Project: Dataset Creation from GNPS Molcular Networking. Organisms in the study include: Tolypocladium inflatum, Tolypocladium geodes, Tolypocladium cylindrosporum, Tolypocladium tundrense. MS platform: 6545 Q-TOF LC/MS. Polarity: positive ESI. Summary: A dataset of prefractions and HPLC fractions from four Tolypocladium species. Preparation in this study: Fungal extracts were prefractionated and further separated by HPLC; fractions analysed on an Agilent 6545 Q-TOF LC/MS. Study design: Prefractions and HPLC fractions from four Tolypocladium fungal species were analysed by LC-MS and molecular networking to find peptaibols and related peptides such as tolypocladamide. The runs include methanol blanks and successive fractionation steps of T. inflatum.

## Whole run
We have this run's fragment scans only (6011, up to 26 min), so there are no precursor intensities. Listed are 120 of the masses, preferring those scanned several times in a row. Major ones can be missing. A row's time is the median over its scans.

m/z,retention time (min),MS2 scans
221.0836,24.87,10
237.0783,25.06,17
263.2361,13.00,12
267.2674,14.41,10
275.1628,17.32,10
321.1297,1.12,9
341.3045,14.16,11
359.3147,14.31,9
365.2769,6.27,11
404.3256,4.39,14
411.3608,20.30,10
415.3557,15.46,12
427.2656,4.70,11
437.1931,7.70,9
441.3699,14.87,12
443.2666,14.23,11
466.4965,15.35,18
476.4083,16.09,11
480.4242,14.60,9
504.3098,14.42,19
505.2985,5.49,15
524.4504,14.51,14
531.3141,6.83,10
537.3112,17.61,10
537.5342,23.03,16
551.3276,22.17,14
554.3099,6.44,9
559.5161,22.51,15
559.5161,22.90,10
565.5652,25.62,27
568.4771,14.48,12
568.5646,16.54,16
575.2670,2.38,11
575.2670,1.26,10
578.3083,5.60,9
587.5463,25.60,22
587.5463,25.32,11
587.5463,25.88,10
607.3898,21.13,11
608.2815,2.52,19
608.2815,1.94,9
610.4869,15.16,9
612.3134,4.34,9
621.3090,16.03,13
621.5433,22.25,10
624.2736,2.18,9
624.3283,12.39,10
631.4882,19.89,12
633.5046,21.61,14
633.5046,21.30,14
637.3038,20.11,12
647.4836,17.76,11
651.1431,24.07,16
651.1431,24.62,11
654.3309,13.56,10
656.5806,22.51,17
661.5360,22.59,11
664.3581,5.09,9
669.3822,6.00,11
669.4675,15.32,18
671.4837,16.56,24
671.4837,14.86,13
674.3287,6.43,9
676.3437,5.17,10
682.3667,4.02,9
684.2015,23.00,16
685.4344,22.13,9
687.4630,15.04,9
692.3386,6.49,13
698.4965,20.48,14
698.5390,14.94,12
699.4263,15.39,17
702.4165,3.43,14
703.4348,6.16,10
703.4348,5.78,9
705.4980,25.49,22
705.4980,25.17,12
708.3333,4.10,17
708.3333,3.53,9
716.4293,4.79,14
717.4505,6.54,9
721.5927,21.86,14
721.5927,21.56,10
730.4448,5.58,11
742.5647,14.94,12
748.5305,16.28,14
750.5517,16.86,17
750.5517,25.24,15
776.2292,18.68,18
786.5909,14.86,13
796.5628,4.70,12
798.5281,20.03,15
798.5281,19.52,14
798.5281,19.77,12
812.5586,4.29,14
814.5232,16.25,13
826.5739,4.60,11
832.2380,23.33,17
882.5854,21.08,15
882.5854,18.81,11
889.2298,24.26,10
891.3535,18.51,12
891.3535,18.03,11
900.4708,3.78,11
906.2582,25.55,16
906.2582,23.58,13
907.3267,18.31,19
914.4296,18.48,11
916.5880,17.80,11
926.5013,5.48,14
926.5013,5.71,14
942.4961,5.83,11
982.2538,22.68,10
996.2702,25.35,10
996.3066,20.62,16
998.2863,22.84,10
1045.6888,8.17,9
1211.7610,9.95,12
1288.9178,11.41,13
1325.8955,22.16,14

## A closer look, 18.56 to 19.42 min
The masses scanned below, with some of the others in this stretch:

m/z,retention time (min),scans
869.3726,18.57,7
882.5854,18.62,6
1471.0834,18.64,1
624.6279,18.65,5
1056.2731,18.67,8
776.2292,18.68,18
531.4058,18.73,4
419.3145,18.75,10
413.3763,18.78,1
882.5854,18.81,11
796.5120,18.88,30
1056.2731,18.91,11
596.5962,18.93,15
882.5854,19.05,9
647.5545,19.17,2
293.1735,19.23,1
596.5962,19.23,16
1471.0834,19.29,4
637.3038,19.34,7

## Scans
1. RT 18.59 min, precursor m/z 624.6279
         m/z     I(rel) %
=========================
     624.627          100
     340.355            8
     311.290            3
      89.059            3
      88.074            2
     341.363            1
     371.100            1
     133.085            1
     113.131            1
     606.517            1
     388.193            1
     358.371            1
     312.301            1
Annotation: Tentatively 2-[2-hydroxyethyl(octadecyl)amino]ethyl octadecanoate, CCCCCCCCCCCCCCCCCCN(CCO)CCOC(=O)CCCCCCCCCCCCCCCCC or a related isomer (C40H81NO3, [M+H]+). Class: Fatty Acyls.
Assigned peaks: 624.627 C40H82NO3+ precursor; 340.355 C22H46NO+

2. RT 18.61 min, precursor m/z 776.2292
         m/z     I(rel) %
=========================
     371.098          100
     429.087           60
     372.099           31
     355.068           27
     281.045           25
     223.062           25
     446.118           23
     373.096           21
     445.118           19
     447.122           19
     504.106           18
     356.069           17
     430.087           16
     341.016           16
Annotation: Reads as siloxane background ion. A better scan would help confirm this.

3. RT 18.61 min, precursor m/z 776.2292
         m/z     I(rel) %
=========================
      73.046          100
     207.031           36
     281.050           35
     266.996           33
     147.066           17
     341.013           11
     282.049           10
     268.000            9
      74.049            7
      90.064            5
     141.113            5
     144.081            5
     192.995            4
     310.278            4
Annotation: Reads as siloxane background ion.

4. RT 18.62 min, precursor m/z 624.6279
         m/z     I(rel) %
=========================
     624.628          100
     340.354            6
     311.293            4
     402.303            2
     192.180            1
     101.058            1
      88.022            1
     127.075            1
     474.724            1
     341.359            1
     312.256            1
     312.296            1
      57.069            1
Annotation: Ion formula C40H82NO3+; adduct and structure open. A better scan would help confirm this.

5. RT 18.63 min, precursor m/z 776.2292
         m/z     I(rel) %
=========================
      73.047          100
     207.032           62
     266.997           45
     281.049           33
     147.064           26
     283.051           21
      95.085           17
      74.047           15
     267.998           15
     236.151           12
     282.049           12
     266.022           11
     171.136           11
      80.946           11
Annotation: Reads as siloxane background ion.

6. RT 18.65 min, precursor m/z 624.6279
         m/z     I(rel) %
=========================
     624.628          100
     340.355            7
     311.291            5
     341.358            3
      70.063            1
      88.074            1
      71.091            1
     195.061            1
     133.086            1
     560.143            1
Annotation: Ion formula C40H82NO3+; adduct and structure open. A better scan would help confirm this.

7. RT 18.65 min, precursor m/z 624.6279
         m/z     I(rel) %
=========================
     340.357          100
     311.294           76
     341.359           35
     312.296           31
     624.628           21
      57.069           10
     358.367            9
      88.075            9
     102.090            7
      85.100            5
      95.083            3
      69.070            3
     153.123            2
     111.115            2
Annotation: [M+H]+ of C40H81NO3; probably 2-[2-hydroxyethyl(octadecyl)amino]ethyl octadecanoate, CCCCCCCCCCCCCCCCCCN(CCO)CCOC(=O)CCCCCCCCCCCCCCCCC or a near isomer. Class: Fatty Acyls.
Assigned peaks: 624.628 C40H82NO3+ precursor; 358.367 C22H48NO2+; 340.357 C22H46NO+; 311.294 C20H39O2+; 57.069 C4H9+

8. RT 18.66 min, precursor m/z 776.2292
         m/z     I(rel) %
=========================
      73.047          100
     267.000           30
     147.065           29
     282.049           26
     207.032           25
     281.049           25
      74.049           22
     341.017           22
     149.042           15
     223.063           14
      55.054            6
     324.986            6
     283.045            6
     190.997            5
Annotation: Reads as siloxane background ion.

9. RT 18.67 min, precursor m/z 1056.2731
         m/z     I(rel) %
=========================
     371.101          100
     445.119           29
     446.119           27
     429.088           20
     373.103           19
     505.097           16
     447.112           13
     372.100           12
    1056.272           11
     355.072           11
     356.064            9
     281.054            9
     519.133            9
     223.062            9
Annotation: Reads as siloxane background ion. A better scan would help confirm this.

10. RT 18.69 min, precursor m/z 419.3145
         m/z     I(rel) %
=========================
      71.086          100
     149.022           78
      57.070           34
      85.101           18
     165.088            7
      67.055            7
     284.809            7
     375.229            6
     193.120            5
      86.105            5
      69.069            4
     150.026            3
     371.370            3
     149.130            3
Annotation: Tentative formulas, best first: C26H43O4+, score 0.78. If right, neutral C26H42O4, [M+H]+. Under C26H43O4+: assigned ions: 149.022 C8H5O3+, 85.101 C6H13+, 71.086 C5H11+, 57.070 C4H9+. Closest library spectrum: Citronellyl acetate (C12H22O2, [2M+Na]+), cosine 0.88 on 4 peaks; too weak to name it.

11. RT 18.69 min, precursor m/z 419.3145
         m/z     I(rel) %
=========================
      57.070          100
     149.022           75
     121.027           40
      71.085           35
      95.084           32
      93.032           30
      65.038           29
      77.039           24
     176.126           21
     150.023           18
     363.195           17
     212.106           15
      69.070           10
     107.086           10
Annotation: Tentatively Diisononyl phthalate, CC(C)CCCCCCOC(=O)c1ccccc1C(=O)OCCCCCCC(C)C or a related isomer (C26H42O4, [M+H]+). Class: Benzene and substituted derivatives.
Assigned peaks: 149.022 C8H5O3+; 107.086 C8H11+; 93.032 C6H5O+; 77.039 C6H5+; 71.085 C5H11+; 69.070 C5H9+; 65.038 C5H5+; 57.070 C4H9+

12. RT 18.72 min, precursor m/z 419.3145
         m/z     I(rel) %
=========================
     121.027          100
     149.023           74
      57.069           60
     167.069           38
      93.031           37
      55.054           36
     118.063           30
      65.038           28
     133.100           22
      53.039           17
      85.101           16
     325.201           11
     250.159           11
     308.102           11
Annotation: Formula C26H42O4, ion [M+H]+. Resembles Diisononyl phthalate (CC(C)CCCCCCOC(=O)c1ccccc1C(=O)OCCCCCCC(C)C) but not peak for peak; possibly an isomer. Compound class: Benzenoids > Benzene and substituted derivatives.
Assigned peaks: 149.023 C8H5O3+; 121.027 C7H5O2+; 65.038 C5H5+; 57.069 C4H9+

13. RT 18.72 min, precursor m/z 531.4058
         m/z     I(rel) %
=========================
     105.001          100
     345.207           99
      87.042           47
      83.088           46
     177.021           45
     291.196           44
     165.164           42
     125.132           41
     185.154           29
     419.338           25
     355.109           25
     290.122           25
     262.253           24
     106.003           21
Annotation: Likely formula C30H58O5S ([M+H]+, ion C30H59O5S+).
Possible structures for C30H58O5S [M+H]+ (probability): 46% Didodecyl 3,3'-sulphinylbispropionate, CCCCCCCCCCCCOC(=O)CC[S+]([O-])CCC(=O)OCCCCCCCCCCCC; 6% CCCCCCCCCCCCOC(=O)CCSCCC(=O)OCCCCCCC(O)CCCCC; 48% not listed
Assigned peaks: 291.196 C18H27O3+; 185.154 C11H21O2+; 177.021 C6H9O4S+; 165.164 C12H21+; 125.132 C9H17+; 105.001 C3H5O2S+

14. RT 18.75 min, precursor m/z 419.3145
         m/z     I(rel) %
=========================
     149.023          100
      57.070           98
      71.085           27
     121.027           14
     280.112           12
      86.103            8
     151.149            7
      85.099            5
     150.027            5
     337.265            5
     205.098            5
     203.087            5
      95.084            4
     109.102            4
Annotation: Level 2: Diisononyl phthalate | C26H42O4 | [M+H]+ | c1(C(=O)OCCCCCCC(C)C)ccccc1C(=O)OCCCCCCC(C)C Regioisomers cannot be ruled out by MS2. Compound class: Benzenoids > Benzene and substituted derivatives.
Assigned peaks: 149.023 C8H5O3+; 71.085 C5H11+; 57.070 C4H9+

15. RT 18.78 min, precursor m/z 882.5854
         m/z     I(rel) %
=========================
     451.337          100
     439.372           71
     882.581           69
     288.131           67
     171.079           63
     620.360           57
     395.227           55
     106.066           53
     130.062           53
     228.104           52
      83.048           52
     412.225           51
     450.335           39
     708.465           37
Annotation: Formula: undetermined. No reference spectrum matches.

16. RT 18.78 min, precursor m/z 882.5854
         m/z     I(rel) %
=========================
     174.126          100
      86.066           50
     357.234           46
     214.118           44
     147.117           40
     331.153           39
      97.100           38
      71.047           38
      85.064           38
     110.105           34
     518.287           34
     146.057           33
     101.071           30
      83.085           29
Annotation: Small ions: 147.117 C11H15+, 101.071 C4H9N2O+, 97.100 C7H13+, 83.085 C6H11+. Formula: undetermined. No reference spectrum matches.

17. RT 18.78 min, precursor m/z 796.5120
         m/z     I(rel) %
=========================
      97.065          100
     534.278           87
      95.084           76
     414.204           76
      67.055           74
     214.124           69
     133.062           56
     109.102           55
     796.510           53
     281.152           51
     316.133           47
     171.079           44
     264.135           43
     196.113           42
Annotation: Small ions: 109.102 C8H13+, 97.065 C6H9O+, 67.055 C5H7+. Formula: undetermined. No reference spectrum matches.

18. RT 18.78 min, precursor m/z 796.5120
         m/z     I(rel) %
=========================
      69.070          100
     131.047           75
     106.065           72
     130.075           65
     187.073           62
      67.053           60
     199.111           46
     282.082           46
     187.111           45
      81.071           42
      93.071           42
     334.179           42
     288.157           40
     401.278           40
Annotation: Small ions: 106.065 C7H8N+, 93.071 C7H9+, 81.071 C6H9+, 69.070 C5H9+, 67.053 C5H7+. Formula: undetermined. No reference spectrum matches.

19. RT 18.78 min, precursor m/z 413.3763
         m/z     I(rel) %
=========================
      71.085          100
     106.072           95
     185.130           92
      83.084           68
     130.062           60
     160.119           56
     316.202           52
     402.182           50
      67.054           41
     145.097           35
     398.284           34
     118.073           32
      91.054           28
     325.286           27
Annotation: Tentative composition C29H49O+. A better scan would help confirm this. Some main peaks are unassigned, so the spectrum may be mixed.

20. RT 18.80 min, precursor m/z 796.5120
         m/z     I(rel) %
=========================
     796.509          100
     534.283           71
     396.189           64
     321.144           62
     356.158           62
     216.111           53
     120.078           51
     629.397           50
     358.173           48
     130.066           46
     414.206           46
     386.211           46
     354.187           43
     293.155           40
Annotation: Small ions: 130.066 C9H8N+. Possible markers: 130.066 (indole methylene). Formula: undetermined. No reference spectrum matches.

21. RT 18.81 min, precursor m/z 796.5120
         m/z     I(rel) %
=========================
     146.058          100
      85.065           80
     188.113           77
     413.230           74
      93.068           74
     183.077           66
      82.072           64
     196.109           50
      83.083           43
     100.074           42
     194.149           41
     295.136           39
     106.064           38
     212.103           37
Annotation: Small ions: 106.064 C7H8N+. Formula: undetermined. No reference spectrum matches.

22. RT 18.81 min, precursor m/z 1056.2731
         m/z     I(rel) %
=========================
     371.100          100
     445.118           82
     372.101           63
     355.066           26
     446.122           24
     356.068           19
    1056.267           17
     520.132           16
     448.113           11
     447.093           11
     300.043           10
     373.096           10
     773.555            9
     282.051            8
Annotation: Reads as siloxane background ion. A better scan would help confirm this.

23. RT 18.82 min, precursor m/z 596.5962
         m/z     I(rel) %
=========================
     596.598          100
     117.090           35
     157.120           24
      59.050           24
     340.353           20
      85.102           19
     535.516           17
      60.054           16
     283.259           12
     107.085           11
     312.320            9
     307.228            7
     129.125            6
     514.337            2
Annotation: Tentative composition C38H78NO3+. A better scan would help confirm this.

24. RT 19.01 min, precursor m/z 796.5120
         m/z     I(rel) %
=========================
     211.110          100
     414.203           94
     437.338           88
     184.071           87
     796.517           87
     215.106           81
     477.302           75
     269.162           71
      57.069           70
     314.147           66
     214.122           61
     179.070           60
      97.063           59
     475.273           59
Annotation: Tentatively the lipid PS 37:5 (C43H74NO10P, [M+H]+). A better scan would help confirm this.
Assigned peaks: 796.517 C43H75NO10P+ precursor; 477.302 C27H44NO4P+•; 269.162 C14H23NO4+•; 215.106 C14H15O2+; 214.122 C14H16NO+; 211.110 C8H20O4P+; 179.070 C10H11O3+; 57.069 C4H9+

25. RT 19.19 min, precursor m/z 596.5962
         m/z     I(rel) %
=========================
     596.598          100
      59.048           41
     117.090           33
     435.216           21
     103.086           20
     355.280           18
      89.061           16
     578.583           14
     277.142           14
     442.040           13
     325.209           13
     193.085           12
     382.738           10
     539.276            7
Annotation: Tentative composition C38H78NO3+. A better scan would help confirm this.

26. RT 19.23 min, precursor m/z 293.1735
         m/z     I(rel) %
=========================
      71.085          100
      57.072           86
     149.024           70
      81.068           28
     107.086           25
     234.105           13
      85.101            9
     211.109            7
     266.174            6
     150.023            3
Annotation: Likely formula C17H24O4 ([M+H]+, ion C17H25O4+). Class: Benzene and substituted derivatives.
Possible structures for C17H24O4 [M+H]+ (probability): 12% monoisononyl phthalate, CC(C)CCCCCCOC(=O)c1ccccc1C(=O)O; 4% 2-nonoxycarbonylbenzoic acid, CCCCCCCCCOC(=O)c1ccccc1C(=O)O; 84% not listed
Assigned peaks: 149.024 C8H5O3+; 107.086 C8H11+; 85.101 C6H13+; 71.085 C5H11+

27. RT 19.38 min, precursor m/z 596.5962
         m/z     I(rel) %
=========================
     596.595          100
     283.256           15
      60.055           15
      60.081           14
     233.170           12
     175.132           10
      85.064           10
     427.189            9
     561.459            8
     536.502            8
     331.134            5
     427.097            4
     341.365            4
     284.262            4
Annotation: Tentative composition C38H78NO3+. A better scan would help confirm this.

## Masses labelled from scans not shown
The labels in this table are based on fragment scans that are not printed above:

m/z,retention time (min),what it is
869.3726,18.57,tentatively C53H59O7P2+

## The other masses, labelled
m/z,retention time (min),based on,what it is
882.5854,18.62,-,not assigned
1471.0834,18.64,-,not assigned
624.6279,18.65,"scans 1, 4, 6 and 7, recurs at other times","likely 2-[2-hydroxyethyl(octadecyl)amino]ethyl octadecanoate or an isomer, C40H81NO3 [M+H]+, usually a lab contaminant (perhaps background, or a peak's tail)"
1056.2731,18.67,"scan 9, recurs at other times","probably a siloxane background ion (perhaps background, or a peak's tail)"
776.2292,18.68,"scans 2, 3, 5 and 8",probably a siloxane background ion
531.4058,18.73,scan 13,probably C30H58O5S [M+H]+
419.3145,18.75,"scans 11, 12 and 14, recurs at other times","putatively Diisononyl phthalate or an isomer, C26H42O4 [M+H]+, usually a lab contaminant (perhaps background, or a peak's tail)"
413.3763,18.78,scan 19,tentatively C29H49O+ (the spectrum may be mixed)
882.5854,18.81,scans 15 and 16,not assigned
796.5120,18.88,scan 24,"tentatively PS 37:5, C43H74NO10P [M+H]+"
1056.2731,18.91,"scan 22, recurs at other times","probably a siloxane background ion (perhaps background, or a peak's tail)"
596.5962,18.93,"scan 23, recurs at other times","tentatively C38H78NO3+ (perhaps background, or a peak's tail)"
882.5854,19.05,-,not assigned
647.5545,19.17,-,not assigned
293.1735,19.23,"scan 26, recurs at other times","probably C17H24O4 [M+H]+ (perhaps background, or a peak's tail)"
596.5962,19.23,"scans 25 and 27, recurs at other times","tentatively C38H78NO3+ (perhaps background, or a peak's tail)"
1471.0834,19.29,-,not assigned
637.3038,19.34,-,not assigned